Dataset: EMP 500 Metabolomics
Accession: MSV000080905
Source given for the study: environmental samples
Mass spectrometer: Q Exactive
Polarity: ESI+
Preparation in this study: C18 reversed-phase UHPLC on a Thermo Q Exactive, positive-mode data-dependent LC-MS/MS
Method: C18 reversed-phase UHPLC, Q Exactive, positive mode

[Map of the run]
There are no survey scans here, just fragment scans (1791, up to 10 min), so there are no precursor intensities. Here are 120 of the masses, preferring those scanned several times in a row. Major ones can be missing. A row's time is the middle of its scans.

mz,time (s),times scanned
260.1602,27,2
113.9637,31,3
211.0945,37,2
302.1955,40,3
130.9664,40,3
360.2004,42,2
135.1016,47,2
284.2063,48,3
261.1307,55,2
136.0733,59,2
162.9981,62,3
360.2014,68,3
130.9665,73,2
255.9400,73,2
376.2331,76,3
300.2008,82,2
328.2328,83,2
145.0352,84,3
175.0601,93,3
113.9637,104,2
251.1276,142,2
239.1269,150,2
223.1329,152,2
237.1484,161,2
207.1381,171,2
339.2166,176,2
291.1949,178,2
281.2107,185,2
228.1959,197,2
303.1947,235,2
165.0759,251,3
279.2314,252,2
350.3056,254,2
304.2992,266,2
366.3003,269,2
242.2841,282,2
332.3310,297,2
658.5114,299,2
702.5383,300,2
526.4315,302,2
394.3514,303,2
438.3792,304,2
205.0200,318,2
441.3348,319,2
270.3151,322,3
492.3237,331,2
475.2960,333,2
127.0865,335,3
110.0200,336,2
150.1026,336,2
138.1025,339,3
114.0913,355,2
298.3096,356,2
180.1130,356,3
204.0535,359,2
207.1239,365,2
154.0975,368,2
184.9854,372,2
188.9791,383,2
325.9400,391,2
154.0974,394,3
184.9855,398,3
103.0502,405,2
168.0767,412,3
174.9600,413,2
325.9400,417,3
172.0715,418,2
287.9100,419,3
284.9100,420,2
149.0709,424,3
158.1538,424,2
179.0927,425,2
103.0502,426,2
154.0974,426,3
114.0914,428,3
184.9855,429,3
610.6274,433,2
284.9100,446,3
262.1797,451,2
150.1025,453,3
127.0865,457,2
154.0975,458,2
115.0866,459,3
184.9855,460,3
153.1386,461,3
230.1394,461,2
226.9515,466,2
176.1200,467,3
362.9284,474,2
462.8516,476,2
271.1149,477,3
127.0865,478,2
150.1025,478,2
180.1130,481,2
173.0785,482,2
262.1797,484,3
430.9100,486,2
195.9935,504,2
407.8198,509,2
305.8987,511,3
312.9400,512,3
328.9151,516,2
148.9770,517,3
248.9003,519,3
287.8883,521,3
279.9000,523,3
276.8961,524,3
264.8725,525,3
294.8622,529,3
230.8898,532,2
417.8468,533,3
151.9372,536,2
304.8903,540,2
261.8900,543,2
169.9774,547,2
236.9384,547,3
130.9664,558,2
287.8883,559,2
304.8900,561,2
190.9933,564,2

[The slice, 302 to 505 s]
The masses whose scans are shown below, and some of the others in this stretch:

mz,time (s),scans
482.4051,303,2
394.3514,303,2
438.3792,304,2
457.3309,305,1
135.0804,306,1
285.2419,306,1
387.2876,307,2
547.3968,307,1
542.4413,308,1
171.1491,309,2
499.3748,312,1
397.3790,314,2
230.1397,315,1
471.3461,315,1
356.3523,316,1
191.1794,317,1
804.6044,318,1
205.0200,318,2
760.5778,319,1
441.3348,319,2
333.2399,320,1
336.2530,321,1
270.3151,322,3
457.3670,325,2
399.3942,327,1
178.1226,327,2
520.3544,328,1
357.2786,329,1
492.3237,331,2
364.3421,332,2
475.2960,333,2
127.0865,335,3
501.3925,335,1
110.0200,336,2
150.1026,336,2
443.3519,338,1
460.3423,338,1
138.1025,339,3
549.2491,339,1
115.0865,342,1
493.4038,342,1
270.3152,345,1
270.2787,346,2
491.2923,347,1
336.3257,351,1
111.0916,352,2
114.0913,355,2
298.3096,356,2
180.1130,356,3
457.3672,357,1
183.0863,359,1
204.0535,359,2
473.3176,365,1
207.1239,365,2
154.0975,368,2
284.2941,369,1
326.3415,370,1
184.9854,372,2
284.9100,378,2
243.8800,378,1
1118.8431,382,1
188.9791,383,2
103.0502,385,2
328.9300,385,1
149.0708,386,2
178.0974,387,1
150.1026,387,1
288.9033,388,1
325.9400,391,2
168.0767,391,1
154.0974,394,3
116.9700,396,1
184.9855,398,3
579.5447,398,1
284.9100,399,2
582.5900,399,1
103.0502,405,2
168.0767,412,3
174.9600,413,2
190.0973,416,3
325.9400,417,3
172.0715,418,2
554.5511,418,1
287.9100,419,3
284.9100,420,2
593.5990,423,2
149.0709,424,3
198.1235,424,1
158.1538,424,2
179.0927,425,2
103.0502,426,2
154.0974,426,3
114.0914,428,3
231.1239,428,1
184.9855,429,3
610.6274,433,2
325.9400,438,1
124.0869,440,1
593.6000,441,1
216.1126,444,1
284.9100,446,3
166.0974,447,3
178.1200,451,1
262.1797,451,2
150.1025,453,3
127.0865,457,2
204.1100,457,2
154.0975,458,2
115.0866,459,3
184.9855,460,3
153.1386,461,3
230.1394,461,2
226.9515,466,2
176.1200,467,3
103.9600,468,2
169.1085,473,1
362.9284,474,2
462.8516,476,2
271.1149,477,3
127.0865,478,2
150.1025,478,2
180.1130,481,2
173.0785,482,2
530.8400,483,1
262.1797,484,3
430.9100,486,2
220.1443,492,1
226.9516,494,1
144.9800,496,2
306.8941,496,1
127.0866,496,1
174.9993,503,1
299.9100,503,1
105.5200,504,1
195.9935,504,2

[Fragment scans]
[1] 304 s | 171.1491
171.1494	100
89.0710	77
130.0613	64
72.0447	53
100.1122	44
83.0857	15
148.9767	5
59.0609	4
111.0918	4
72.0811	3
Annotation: Ion C9H19N2O+, likely [M+H]+ of C9H18N2O; structure open. Confidence 0.93.
Peaks: m/z 171.1494 C9H19N2O+ (precursor); m/z 111.0918 C6H11N2+ (loss of C3H8O); m/z 100.1122 C6H14N+ (loss of C3H5NO); m/z 89.0710 C3H9N2O+ (loss of C6H10); m/z 83.0857 C6H11+ (loss of C3H8N2O); m/z 72.0811 C4H10N+ (loss of C5H9NO); m/z 72.0447 C3H6NO+ (loss of C6H13N); m/z 59.0609 C2H7N2+ (loss of C7H12O)

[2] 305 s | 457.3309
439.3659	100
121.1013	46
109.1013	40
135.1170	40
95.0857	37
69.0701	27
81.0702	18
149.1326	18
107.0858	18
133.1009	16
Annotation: Fragments with one fitting formula: 149.1326 C11H17+, 135.1170 C10H15+, 133.1009 C10H13+, 121.1013 C9H13+, 109.1013 C8H13+, 107.0858 C8H11+, 95.0857 C7H11+, 81.0702 C6H9+, 69.0701 C5H9+.

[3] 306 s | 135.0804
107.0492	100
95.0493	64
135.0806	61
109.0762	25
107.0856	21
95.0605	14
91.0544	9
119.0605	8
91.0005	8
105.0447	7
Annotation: The ion is C9H11O+. A better scan would help confirm this. Confidence 0.98.
Peaks: m/z 135.0806 C9H11O+ (precursor); m/z 107.0856 C8H11+ (loss of CO); m/z 107.0492 C7H7O+ (loss of C2H4); m/z 95.0493 C6H7O+ (loss of C3H4); m/z 91.0544 C7H7+ (loss of C2H4O)

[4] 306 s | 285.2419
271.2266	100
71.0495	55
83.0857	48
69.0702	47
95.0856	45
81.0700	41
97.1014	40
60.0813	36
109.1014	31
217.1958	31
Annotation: Ion C17H33O3+, likely [M+H]+ of C17H32O3; structure open. Confidence 0.91.
Peaks: m/z 271.2266 C16H31O3+ (loss of CH2); m/z 217.1958 C16H25+; m/z 109.1014 C8H13+ (loss of C9H20O3); m/z 97.1014 C7H13+ (loss of C10H20O3); m/z 95.0856 C7H11+ (loss of C10H22O3); m/z 83.0857 C6H11+; m/z 81.0700 C6H9+; m/z 71.0495 C4H7O+; m/z 69.0702 C5H9+
Structure candidates for C17H32O3 [M+H]+, most likely first: methyl 12-oxohexadecanoate, CCCCC(=O)CCCCCCCCCCC(=O)OC: 0.10; methyl 11-oxohexadecanoate, CCCCCC(=O)CCCCCCCCCC(=O)OC: 0.03; not listed: 0.87

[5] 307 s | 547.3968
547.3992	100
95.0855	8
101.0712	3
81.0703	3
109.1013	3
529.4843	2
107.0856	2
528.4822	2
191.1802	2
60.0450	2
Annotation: Fragments with one fitting formula: 109.1013 C8H13+, 107.0856 C8H11+, 101.0712 C4H9N2O+, 95.0855 C7H11+, 81.0703 C6H9+, 60.0450 C2H6NO+. Formula candidates: C28H55N2O8+, score 0.10.

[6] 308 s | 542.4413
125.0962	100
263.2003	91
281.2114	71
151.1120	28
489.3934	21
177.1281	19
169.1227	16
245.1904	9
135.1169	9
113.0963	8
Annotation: Best ion formula, uncertain: C31H60NO6+. Confidence 0.59.
Peaks: m/z 489.3934 C31H53O4+ (loss of 2 H2O + NH3); m/z 281.2114 C17H29O3+; m/z 263.2003 C17H27O2+; m/z 245.1904 C17H25O+; m/z 177.1281 C12H17O+; m/z 169.1227 C10H17O2+; m/z 151.1120 C10H15O+; m/z 135.1169 C10H15+; m/z 125.0962 C8H13O+; m/z 113.0963 C7H13O+

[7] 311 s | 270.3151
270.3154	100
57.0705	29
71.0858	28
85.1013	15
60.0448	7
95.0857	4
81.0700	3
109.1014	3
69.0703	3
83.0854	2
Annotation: The ion is C18H40N+. Confidence 1.00. Likely class: Organonitrogen compounds.
Peaks: m/z 270.3154 C18H40N+ (precursor); m/z 85.1013 C6H13+ (loss of C12H27N); m/z 83.0854 C6H11+; m/z 71.0858 C5H11+ (loss of C13H29N); m/z 69.0703 C5H9+; m/z 57.0705 C4H9+

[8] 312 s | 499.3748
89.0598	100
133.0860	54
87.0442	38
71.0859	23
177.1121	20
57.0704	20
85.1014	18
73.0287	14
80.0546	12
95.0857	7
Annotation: Fragments with one fitting formula: 133.0860 C6H13O3+, 95.0857 C7H11+, 89.0598 C4H9O2+, 87.0442 C4H7O2+, 85.1014 C6H13+, 73.0287 C3H5O2+, 71.0859 C5H11+, 57.0704 C4H9+. Often a marker: 133.0860 (polyethylene glycol unit), 89.0598 (polyethylene glycol unit); isomers are possible.

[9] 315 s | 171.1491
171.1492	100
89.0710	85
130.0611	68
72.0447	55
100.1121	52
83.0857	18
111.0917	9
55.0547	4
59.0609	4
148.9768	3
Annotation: Ion C9H19N2O+, likely [M+H]+ of C9H18N2O; structure open. Confidence 0.93.
Peaks: m/z 171.1492 C9H19N2O+ (precursor); m/z 111.0917 C6H11N2+ (loss of C3H8O); m/z 100.1121 C6H14N+ (loss of C3H5NO); m/z 89.0710 C3H9N2O+ (loss of C6H10); m/z 83.0857 C6H11+ (loss of C3H8N2O); m/z 72.0447 C3H6NO+ (loss of C6H13N); m/z 59.0609 C2H7N2+ (loss of C7H12O); m/z 55.0547 C4H7+ (loss of C5H12N2O)

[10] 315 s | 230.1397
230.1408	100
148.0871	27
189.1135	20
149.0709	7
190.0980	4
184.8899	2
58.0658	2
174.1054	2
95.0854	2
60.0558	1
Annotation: The ion is C12H16N5+. Confidence 0.94.
Peaks: m/z 230.1408 C12H16N5+ (precursor); m/z 189.1135 C10H13N4+ (loss of C2H3N); m/z 148.0871 C8H10N3+ (loss of C4H6N2); m/z 95.0854 C7H11+ (loss of C5H5N5); m/z 58.0658 C3H8N+ (loss of C9H8N4)

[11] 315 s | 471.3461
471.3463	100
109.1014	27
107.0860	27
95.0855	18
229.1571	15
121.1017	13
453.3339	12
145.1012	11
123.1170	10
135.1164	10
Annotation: The ion is C30H47O4+. Confidence 0.95.
Peaks: m/z 471.3463 C30H47O4+ (precursor); m/z 145.1012 C11H13+; m/z 135.1164 C10H15+; m/z 123.1170 C9H15+; m/z 121.1017 C9H13+; m/z 109.1014 C8H13+; m/z 107.0860 C8H11+; m/z 95.0855 C7H11+
Structure candidates for C30H46O4 [M+H]+, most likely first: enoxolone, CC1(C(=O)O)CCC2(C)CCC3(C)C(=CC(=O)C4C5(C)CCC(O)C(C)(C)C5CCC43C)C2C1: 0.41; not listed: 0.59

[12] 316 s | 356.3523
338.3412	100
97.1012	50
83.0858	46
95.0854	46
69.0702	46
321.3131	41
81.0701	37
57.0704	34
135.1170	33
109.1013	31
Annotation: The ion is C22H46NO2+. Confidence 1.00.
Peaks: m/z 338.3412 C22H44NO+ (loss of H2O); m/z 135.1170 C10H15+; m/z 109.1013 C8H13+; m/z 97.1012 C7H13+; m/z 95.0854 C7H11+; m/z 83.0858 C6H11+; m/z 81.0701 C6H9+; m/z 69.0702 C5H9+; m/z 57.0704 C4H9+

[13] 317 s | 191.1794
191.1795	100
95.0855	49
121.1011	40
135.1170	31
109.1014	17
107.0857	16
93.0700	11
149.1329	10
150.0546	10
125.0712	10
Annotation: The ion is C14H23+. Confidence 1.00.
Peaks: m/z 191.1795 C14H23+ (precursor); m/z 149.1329 C11H17+ (loss of C3H6); m/z 135.1170 C10H15+ (loss of C4H8); m/z 121.1011 C9H13+ (loss of C5H10); m/z 109.1014 C8H13+ (loss of C6H10); m/z 107.0857 C8H11+ (loss of C6H12); m/z 95.0855 C7H11+ (loss of C7H12); m/z 93.0700 C7H9+ (loss of C7H14)

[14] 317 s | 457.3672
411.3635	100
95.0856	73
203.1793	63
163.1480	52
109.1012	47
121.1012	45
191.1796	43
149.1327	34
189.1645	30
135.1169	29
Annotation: Ion C30H49O3+, likely [M+H]+ of C30H48O3; structure open. Confidence 0.97. Likely class: Prenol lipids.
Peaks: m/z 411.3635 C29H47O+ (loss of CH2O2); m/z 203.1793 C15H23+; m/z 191.1796 C14H23+; m/z 189.1645 C14H21+; m/z 163.1480 C12H19+; m/z 149.1327 C11H17+; m/z 135.1169 C10H15+; m/z 121.1012 C9H13+; m/z 109.1012 C8H13+; m/z 95.0856 C7H11+

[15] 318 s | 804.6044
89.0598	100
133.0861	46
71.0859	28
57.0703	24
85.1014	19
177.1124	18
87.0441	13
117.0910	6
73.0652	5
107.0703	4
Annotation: [M+NH4]+ of C40H82O14; a weak lead is CCCCCCCCCCCCCCOCCOCCOCCOCCOCCOCCOCCOCCOCCOCCOCCOCCOCCO or something close to it. Confidence 0.52.
Peaks: m/z 177.1124 C8H17O4+; m/z 133.0861 C6H13O3+; m/z 117.0910 C6H13O2+; m/z 89.0598 C4H9O2+; m/z 87.0441 C4H7O2+; m/z 85.1014 C6H13+; m/z 73.0652 C4H9O+; m/z 71.0859 C5H11+; m/z 57.0703 C4H9+

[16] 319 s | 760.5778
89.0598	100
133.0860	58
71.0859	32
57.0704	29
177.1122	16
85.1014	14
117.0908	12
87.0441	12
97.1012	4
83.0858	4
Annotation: [M+NH4]+ of C38H78O13; a weak lead is CCCCCCCCCCCCCCOCCOCCOCCOCCOCCOCCOCCOCCOCCOCCOCCOCCO or something close to it. Confidence 0.52.
Peaks: m/z 177.1122 C8H17O4+; m/z 133.0860 C6H13O3+; m/z 117.0908 C6H13O2+; m/z 97.1012 C7H13+; m/z 89.0598 C4H9O2+; m/z 87.0441 C4H7O2+; m/z 85.1014 C6H13+; m/z 83.0858 C6H11+; m/z 71.0859 C5H11+; m/z 57.0704 C4H9+

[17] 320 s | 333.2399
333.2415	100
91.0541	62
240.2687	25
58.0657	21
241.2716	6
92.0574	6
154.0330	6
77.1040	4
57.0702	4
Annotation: The ion is C19H34NaO3+. This ion alone may not settle the call. Confidence 0.98.
Peaks: m/z 333.2415 C19H34NaO3+ (precursor); m/z 91.0541 C7H7+; m/z 57.0702 C4H9+

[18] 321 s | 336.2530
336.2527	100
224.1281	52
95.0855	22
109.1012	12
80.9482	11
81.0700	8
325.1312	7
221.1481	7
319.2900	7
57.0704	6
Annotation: The ion is C20H34NO3+. Confidence 1.00.
Peaks: m/z 336.2527 C20H34NO3+ (precursor); m/z 224.1281 C12H18NO3+ (loss of C8H16); m/z 109.1012 C8H13+; m/z 95.0855 C7H11+; m/z 81.0700 C6H9+; m/z 57.0704 C4H9+

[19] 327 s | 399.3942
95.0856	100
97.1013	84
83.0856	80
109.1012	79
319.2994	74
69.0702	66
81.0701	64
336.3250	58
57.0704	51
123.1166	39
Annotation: Formula candidates: C24H51N2O2+, score 0.57. If right, neutral C24H50N2O2, [M+H]+. If C24H51N2O2+: fragment formulas: 336.3250 C22H42NO+, 123.1166 C9H15+, 109.1012 C8H13+, 97.1013 C7H13+, 95.0856 C7H11+, 83.0856 C6H11+, 81.0701 C6H9+, 69.0702 C5H9+, 57.0704 C4H9+.

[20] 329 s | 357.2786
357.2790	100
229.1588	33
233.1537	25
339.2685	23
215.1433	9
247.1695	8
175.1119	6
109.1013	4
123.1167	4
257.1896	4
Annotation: The ion is C24H37O2+. Confidence 0.98.
Peaks: m/z 357.2790 C24H37O2+ (precursor); m/z 339.2685 C24H35O+ (loss of H2O); m/z 257.1896 C18H25O+ (loss of C6H12O); m/z 247.1695 C16H23O2+ (loss of C8H14); m/z 233.1537 C15H21O2+ (loss of C9H16); m/z 229.1588 C16H21O+ (loss of C8H16O); m/z 215.1433 C15H19O+ (loss of C9H18O); m/z 175.1119 C12H15O+ (loss of C12H22O); m/z 123.1167 C9H15+; m/z 109.1013 C8H13+

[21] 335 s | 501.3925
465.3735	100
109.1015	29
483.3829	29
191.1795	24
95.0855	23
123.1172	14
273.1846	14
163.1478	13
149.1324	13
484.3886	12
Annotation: Best ion formula, uncertain: C32H53O4+. Confidence 0.51.
Peaks: m/z 483.3829 C32H51O3+ (loss of H2O); m/z 465.3735 C32H49O2+ (loss of 2 H2O); m/z 273.1846 C18H25O2+; m/z 191.1795 C14H23+; m/z 163.1478 C12H19+; m/z 149.1324 C11H17+; m/z 123.1172 C9H15+; m/z 109.1015 C8H13+; m/z 95.0855 C7H11+

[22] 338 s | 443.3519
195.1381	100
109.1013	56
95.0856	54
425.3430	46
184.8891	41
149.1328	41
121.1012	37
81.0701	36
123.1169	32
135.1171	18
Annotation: The ion is C29H47O3+. Confidence 0.99.
Peaks: m/z 425.3430 C29H45O2+ (loss of H2O); m/z 195.1381 C12H19O2+; m/z 149.1328 C11H17+; m/z 135.1171 C10H15+; m/z 123.1169 C9H15+; m/z 121.1012 C9H13+; m/z 109.1013 C8H13+; m/z 95.0856 C7H11+; m/z 81.0701 C6H9+

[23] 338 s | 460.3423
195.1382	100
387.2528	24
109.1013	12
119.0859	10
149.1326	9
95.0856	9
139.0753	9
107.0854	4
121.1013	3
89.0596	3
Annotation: The ion is C28H46NO4+. Confidence 0.98.
Peaks: m/z 387.2528 C24H35O4+ (loss of C4H11N); m/z 195.1382 C12H19O2+; m/z 149.1326 C11H17+; m/z 139.0753 C8H11O2+; m/z 119.0859 C9H11+; m/z 109.1013 C8H13+; m/z 95.0856 C7H11+

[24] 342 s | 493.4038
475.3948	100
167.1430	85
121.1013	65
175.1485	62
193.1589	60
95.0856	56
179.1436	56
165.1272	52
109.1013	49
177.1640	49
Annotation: Best ion formula, uncertain: C34H53O2+. Confidence 0.83.
Peaks: m/z 475.3948 C34H51O+ (loss of H2O); m/z 193.1589 C13H21O+; m/z 179.1436 C12H19O+; m/z 177.1640 C13H21+; m/z 175.1485 C13H19+; m/z 167.1430 C11H19O+; m/z 165.1272 C11H17O+; m/z 121.1013 C9H13+; m/z 109.1013 C8H13+; m/z 95.0856 C7H11+

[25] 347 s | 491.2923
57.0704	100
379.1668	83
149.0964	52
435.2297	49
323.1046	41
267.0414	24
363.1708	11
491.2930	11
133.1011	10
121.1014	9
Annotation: Ion C28H44O5P+, likely [M+H]+ of C28H43O5P; structure open. Confidence 0.95.
Peaks: m/z 491.2930 C28H44O5P+ (precursor); m/z 435.2297 C24H36O5P+ (loss of C4H8); m/z 379.1668 C20H28O5P+ (loss of C8H16); m/z 363.1708 C20H28O4P+ (loss of C8H16O); m/z 323.1046 C16H20O5P+ (loss of C12H24); m/z 267.0414 C12H12O5P+; m/z 149.0964 C10H13O+; m/z 133.1011 C10H13+; m/z 121.1014 C9H13+; m/z 57.0704 C4H9+

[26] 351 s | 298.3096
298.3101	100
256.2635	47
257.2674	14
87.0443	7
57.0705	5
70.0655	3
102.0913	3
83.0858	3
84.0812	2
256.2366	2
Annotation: Ion C19H40NO+, likely [M+H]+ of C19H39NO; structure open. Confidence 0.94.
Peaks: m/z 298.3101 C19H40NO+ (precursor); m/z 256.2635 C16H34NO+ (loss of C3H6); m/z 102.0913 C5H12NO+ (loss of C14H28); m/z 83.0858 C6H11+; m/z 70.0655 C4H8N+; m/z 57.0705 C4H9+

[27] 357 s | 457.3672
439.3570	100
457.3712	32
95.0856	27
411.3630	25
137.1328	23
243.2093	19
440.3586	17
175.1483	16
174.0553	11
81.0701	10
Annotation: The ion is C30H49O3+. Confidence 1.00.
Peaks: m/z 457.3712 C30H49O3+ (precursor); m/z 439.3570 C30H47O2+ (loss of H2O); m/z 411.3630 C29H47O+ (loss of CH2O2); m/z 175.1483 C13H19+; m/z 137.1328 C10H17+; m/z 95.0856 C7H11+; m/z 81.0701 C6H9+

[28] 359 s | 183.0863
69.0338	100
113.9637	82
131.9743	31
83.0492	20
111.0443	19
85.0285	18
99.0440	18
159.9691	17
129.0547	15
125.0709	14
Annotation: Ion C6H15O6+, likely [M+H]+ of C6H14O6; structure open. Confidence 0.99.
Peaks: m/z 129.0547 C6H9O3+ (loss of 3 H2O); m/z 111.0443 C6H7O2+; m/z 99.0440 C5H7O2+; m/z 85.0285 C4H5O2+; m/z 83.0492 C5H7O+; m/z 69.0338 C4H5O+
Structure candidates for C6H14O6 [M+H]+, most likely first: Mannitol, OCC(O)C(O)C(O)C(O)CO: 0.47; not listed: 0.53

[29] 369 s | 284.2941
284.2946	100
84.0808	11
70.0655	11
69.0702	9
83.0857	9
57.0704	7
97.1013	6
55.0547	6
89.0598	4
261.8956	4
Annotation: The ion is C18H38NO+. Possibly formed in the source. Confidence 1.00.
Peaks: m/z 284.2946 C18H38NO+ (precursor); m/z 97.1013 C7H13+ (loss of C11H25NO); m/z 84.0808 C5H10N+; m/z 83.0857 C6H11+; m/z 70.0655 C4H8N+; m/z 69.0702 C5H9+; m/z 57.0704 C4H9+; m/z 55.0547 C4H7+

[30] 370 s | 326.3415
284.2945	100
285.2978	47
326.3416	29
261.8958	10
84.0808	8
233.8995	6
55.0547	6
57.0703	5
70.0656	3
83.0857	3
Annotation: The ion is C21H44NO+. Confidence 0.98.
Peaks: m/z 326.3416 C21H44NO+ (precursor); m/z 284.2945 C18H38NO+ (loss of C3H6); m/z 84.0808 C5H10N+; m/z 57.0703 C4H9+; m/z 55.0547 C4H7+

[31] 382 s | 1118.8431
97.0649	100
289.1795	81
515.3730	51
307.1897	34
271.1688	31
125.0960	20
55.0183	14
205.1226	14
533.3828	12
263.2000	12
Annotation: Fragments with one fitting formula: 125.0960 C8H13O+, 97.0649 C6H9O+, 55.0183 C3H3O+.

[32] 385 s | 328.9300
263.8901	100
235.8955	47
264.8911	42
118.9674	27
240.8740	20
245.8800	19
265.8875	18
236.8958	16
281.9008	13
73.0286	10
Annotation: Likely inorganic or metal-containing ion. Confidence 0.80.

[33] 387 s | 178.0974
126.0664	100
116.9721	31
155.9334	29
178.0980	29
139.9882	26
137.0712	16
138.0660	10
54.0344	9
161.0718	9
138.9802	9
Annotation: The ion is C9H12N3O+. Confidence 0.92.
Peaks: m/z 178.0980 C9H12N3O+ (precursor); m/z 161.0718 C9H9N2O+ (loss of NH3); m/z 138.0660 C6H8N3O+ (loss of C3H4); m/z 137.0712 C7H9N2O+ (loss of C2H3N); m/z 126.0664 C5H8N3O+ (loss of C4H4); m/z 54.0344 C3H4N+ (loss of C6H8N2O)

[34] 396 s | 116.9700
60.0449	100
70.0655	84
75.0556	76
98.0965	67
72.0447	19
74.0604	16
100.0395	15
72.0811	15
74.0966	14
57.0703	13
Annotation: Not annotated.

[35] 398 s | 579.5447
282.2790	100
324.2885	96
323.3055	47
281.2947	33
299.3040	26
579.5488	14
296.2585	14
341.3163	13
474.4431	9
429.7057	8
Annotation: Ion C36H71N2O3+, likely [M+H]+ of C36H70N2O3; structure open. Confidence 0.95.
Peaks: m/z 579.5488 C36H71N2O3+ (precursor); m/z 341.3163 C20H41N2O2+; m/z 323.3055 C20H39N2O+; m/z 296.2585 C18H34NO2+; m/z 282.2790 C18H36NO+; m/z 281.2947 C18H37N2+
Structure candidates for C36H70N2O3 [M+H]+, most likely first: CCCCCCCCCCCCCCCC(=O)NCCN(C(C)=O)C(=O)CCCCCCCCCCCCCCC (in silico): 0.22; not listed: 0.78

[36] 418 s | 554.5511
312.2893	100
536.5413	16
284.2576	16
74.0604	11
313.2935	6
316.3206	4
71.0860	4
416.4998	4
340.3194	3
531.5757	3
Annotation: A weak lead: Cer 35:0;O2, C35H71NO3, [M+H]+. Confidence 0.64.
Peaks: m/z 536.5413 C35H70NO2+ (loss of H2O); m/z 316.3206 C19H42NO2+; m/z 312.2893 C19H38NO2+; m/z 284.2576 C17H34NO2+; m/z 74.0604 C3H8NO+; m/z 71.0860 C5H11+

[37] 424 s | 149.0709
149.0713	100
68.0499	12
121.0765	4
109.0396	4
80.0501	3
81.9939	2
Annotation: The ion is C8H9N2O+. Confidence 0.99.
Peaks: m/z 149.0713 C8H9N2O+ (precursor); m/z 121.0765 C7H9N2+ (loss of CO); m/z 109.0396 C5H5N2O+ (loss of C3H4); m/z 80.0501 C5H6N+ (loss of C3H3NO); m/z 68.0499 C4H6N+ (loss of C4H3NO)

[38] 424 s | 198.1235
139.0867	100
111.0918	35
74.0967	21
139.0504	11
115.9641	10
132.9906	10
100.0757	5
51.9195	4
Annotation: Best ion formula, uncertain: C9H16N3O2+. Confidence 0.89.
Peaks: m/z 139.0867 C7H11N2O+ (loss of C2H5NO); m/z 139.0504 C6H7N2O2+ (loss of C3H9N); m/z 111.0918 C6H11N2+ (loss of C3H5NO2); m/z 100.0757 C5H10NO+ (loss of C4H6N2O); m/z 74.0967 C4H12N+ (loss of C5H4N2O2)

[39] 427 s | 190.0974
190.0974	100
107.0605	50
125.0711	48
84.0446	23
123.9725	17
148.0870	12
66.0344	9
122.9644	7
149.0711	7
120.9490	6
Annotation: Ion C10H12N3O+, likely [M+H]+ of C10H11N3O; structure open. Confidence 0.92.
Peaks: m/z 190.0974 C10H12N3O+ (precursor); m/z 149.0711 C8H9N2O+ (loss of C2H3N); m/z 148.0870 C8H10N3+ (loss of C2H2O); m/z 125.0711 C6H9N2O+ (loss of C4H3N); m/z 107.0605 C6H7N2+ (loss of C4H5NO); m/z 84.0446 C4H6NO+ (loss of C6H6N2); m/z 66.0344 C4H4N+ (loss of C6H8N2O)
Structure candidates for C10H11N3O [M+H]+, most likely first: Cc1cc(C)n2c(=O)cc(C)nc2n1 (in silico): 0.20; not listed: 0.80

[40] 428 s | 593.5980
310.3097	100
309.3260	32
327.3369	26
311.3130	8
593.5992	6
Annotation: The ion is C38H77N2O2+. Confidence 1.00.
Peaks: m/z 593.5992 C38H77N2O2+ (precursor); m/z 327.3369 C20H43N2O+; m/z 310.3097 C20H40NO+; m/z 309.3260 C20H41N2+

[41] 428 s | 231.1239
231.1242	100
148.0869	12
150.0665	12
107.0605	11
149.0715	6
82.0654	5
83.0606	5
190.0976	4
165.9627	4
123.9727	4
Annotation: The ion is C12H15N4O+. Confidence 0.97.
Peaks: m/z 231.1242 C12H15N4O+ (precursor); m/z 190.0976 C10H12N3O+ (loss of C2H3N); m/z 150.0665 C7H8N3O+ (loss of C5H7N); m/z 149.0715 C8H9N2O+ (loss of C4H6N2); m/z 148.0869 C8H10N3+ (loss of C4H5NO); m/z 107.0605 C6H7N2+ (loss of C6H8N2O); m/z 83.0606 C4H7N2+ (loss of C8H8N2O); m/z 82.0654 C5H8N+ (loss of C7H7N3O)

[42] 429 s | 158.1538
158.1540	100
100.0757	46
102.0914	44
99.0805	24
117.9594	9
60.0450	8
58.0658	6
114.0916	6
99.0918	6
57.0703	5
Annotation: Ion C9H20NO+, likely [M+H]+ of C9H19NO; structure open. Confidence 0.93.
Peaks: m/z 158.1540 C9H20NO+ (precursor); m/z 114.0916 C6H12NO+ (loss of C3H8); m/z 102.0914 C5H12NO+ (loss of C4H8); m/z 100.0757 C5H10NO+ (loss of C4H10); m/z 99.0805 C6H11O+ (loss of C3H9N); m/z 60.0450 C2H6NO+ (loss of C7H14); m/z 58.0658 C3H8N+ (loss of C6H12O); m/z 57.0703 C4H9+ (loss of C5H11NO)
Structure candidates for C9H19NO [M+H]+, most likely first: N,N-dibutylformamide, CCCCN(C=O)CCCC: 0.08; N-heptylacetamide, CCCCCCCNC(C)=O: 0.05; 3-methyl-N-propylpentanamide, CCCNC(=O)CC(C)CC: 0.05; not listed: 0.82

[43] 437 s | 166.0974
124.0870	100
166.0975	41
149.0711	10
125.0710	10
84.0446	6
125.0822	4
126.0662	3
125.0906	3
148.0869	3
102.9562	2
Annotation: The ion is C8H12N3O+. Confidence 0.96.
Peaks: m/z 166.0975 C8H12N3O+ (precursor); m/z 149.0711 C8H9N2O+ (loss of NH3); m/z 125.0710 C6H9N2O+ (loss of C2H3N); m/z 124.0870 C6H10N3+ (loss of C2H2O); m/z 84.0446 C4H6NO+ (loss of C4H6N2)

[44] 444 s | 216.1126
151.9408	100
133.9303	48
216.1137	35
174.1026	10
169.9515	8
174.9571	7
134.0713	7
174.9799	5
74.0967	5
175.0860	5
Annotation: Fragments with one fitting formula: 174.1026 C10H12N3+, 134.0713 C7H8N3+, 74.0967 C4H12N+.

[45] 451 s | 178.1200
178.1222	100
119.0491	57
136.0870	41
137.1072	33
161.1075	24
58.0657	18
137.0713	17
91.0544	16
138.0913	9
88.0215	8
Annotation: Ion C11H16NO+, likely [M+H]+ of C11H15NO; structure open.

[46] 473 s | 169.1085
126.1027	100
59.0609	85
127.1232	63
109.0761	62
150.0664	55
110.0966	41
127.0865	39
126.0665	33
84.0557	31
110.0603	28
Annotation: Ion C7H13N4O+, likely [M+H]+ of C7H12N4O; structure open. Confidence 0.82.
Peaks: m/z 127.0865 C6H11N2O+ (loss of CH2N2); m/z 126.1027 C6H12N3+ (loss of HNCO); m/z 126.0665 C5H8N3O+ (loss of C2H5N); m/z 110.0603 C6H8NO+ (loss of CH5N3); m/z 109.0761 C6H9N2+ (loss of CH4N2O); m/z 84.0557 C3H6N3+ (loss of C4H7NO); m/z 59.0609 C2H7N2+ (loss of C5H6N2O)

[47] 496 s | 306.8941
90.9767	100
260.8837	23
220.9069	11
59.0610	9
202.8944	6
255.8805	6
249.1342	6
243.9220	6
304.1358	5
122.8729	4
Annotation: Likely inorganic or metal-containing ion. Confidence 0.80.

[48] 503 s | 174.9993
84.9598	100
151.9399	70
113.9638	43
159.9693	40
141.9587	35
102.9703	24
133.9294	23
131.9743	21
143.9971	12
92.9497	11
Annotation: Likely inorganic or metal-containing ion. Confidence 0.80.

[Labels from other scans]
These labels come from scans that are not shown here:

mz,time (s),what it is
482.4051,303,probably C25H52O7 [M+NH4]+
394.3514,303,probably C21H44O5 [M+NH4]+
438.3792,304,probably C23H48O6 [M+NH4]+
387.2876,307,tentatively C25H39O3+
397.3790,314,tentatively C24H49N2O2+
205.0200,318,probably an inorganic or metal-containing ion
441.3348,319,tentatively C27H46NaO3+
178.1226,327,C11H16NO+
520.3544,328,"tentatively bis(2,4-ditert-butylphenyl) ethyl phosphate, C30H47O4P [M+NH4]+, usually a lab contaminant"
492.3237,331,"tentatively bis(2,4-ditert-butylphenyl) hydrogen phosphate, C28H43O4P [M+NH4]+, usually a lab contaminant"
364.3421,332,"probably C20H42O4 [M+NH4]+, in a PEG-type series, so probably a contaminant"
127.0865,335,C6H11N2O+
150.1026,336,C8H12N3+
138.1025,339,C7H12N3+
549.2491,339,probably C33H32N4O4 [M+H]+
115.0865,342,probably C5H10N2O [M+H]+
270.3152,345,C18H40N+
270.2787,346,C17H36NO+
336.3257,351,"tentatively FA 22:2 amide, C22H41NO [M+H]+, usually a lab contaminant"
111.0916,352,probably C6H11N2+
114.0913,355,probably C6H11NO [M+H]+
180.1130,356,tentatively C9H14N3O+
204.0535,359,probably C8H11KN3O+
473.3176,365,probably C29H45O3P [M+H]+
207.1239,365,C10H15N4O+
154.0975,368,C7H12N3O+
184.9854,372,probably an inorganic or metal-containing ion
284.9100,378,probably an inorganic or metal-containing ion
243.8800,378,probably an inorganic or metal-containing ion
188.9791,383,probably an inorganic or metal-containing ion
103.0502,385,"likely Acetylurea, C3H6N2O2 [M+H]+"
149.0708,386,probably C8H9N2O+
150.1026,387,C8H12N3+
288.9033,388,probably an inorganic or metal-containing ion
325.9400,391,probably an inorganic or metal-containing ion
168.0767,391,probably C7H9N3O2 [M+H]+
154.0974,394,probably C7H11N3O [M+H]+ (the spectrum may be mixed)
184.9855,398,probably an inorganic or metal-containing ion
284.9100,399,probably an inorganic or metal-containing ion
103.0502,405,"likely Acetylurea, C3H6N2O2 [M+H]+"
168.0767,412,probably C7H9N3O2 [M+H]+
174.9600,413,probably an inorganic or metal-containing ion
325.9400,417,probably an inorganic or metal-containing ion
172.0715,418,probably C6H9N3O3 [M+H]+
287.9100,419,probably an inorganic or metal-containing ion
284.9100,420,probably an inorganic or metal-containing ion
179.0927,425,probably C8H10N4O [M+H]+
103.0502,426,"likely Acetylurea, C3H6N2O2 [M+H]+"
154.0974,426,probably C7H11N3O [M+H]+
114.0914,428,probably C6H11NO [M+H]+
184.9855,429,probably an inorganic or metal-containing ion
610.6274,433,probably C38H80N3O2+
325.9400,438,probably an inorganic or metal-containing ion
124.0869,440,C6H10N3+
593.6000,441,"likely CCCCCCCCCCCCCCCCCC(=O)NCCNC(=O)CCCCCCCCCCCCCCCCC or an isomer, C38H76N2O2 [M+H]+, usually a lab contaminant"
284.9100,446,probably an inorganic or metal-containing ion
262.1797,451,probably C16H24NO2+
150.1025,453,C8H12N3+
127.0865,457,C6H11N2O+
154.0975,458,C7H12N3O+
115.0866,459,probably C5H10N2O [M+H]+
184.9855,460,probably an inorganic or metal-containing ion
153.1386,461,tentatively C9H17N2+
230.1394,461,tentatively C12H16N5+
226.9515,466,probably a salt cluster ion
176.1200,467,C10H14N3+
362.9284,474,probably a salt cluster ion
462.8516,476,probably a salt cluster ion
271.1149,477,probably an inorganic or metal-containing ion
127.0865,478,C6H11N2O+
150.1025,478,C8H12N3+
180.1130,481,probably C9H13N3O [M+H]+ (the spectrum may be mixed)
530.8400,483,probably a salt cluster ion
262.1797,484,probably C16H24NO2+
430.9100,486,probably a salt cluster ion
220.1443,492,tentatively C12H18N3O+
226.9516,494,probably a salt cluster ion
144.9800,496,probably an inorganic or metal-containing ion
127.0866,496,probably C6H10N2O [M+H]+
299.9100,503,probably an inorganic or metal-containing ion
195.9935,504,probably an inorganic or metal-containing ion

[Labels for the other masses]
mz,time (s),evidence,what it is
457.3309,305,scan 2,no label
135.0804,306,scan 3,probably C9H11O+
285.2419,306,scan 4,probably C17H32O3 [M+H]+
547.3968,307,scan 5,no label
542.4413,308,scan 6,tentatively C31H60NO6+
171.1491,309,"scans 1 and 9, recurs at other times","probably C9H18N2O [M+H]+ (perhaps background, or a peak's tail)"
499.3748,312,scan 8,no label
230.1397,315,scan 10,C12H16N5+
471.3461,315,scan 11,C30H47O4+
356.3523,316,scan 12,C22H46NO2+
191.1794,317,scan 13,C14H23+
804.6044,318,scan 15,"tentatively CCCCCCCCCCCCCCOCCOCCOCCOCCOCCOCCOCCOCCOCCOCCOCCOCCOCCO or an isomer, C40H82O14 [M+NH4]+, usually a lab contaminant"
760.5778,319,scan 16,"tentatively CCCCCCCCCCCCCCOCCOCCOCCOCCOCCOCCOCCOCCOCCOCCOCCOCCO or an isomer, C38H78O13 [M+NH4]+, usually a lab contaminant"
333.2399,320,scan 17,probably C19H34NaO3+
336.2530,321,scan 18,C20H34NO3+
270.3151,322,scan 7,C18H40N+
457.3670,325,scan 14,probably C30H48O3 [M+H]+
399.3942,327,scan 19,no label
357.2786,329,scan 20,C24H37O2+
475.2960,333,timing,"probably [M+H]+ of the molecule that gives 492.3237 (C28H43O4P), usually a lab contaminant"
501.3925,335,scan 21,tentatively C32H53O4+
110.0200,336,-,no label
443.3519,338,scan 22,C29H47O3+
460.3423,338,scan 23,C28H46NO4+
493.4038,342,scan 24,tentatively C34H53O2+
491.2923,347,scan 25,probably C28H43O5P [M+H]+
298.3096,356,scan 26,probably C19H39NO [M+H]+
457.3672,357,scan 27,C30H49O3+
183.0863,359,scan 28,probably C6H14O6 [M+H]+
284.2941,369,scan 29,C18H38NO+
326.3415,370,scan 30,C21H44NO+
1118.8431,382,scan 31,no label
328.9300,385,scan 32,probably an inorganic or metal-containing ion
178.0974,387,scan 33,C9H12N3O+
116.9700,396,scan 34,no label
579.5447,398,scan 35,probably C36H70N2O3 [M+H]+
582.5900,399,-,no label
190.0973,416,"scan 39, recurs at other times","probably C10H11N3O [M+H]+ (perhaps background, or a peak's tail)"
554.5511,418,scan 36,"tentatively Cer 35:0;O2, C35H71NO3 [M+H]+"
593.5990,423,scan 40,C38H77N2O2+
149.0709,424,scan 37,C8H9N2O+
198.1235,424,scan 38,tentatively C9H16N3O2+
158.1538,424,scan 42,probably C9H19NO [M+H]+
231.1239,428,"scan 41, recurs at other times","C12H15N4O+ (perhaps background, or a peak's tail)"
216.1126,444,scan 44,no label
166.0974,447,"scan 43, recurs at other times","C8H12N3O+ (perhaps background, or a peak's tail)"
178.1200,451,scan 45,probably C11H15NO [M+H]+
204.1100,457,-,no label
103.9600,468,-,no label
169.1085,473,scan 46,probably C7H12N4O [M+H]+
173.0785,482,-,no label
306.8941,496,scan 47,probably an inorganic or metal-containing ion
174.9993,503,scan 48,probably an inorganic or metal-containing ion
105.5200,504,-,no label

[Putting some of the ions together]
- At 331 s, 2 masses probably come from one molecule, tentatively bis(2,4-ditert-butylphenyl) hydrogen phosphate (C28H43O4P), usually a lab contaminant: 492.3237 [M+NH4]+ and 475.2960 [M+H]+.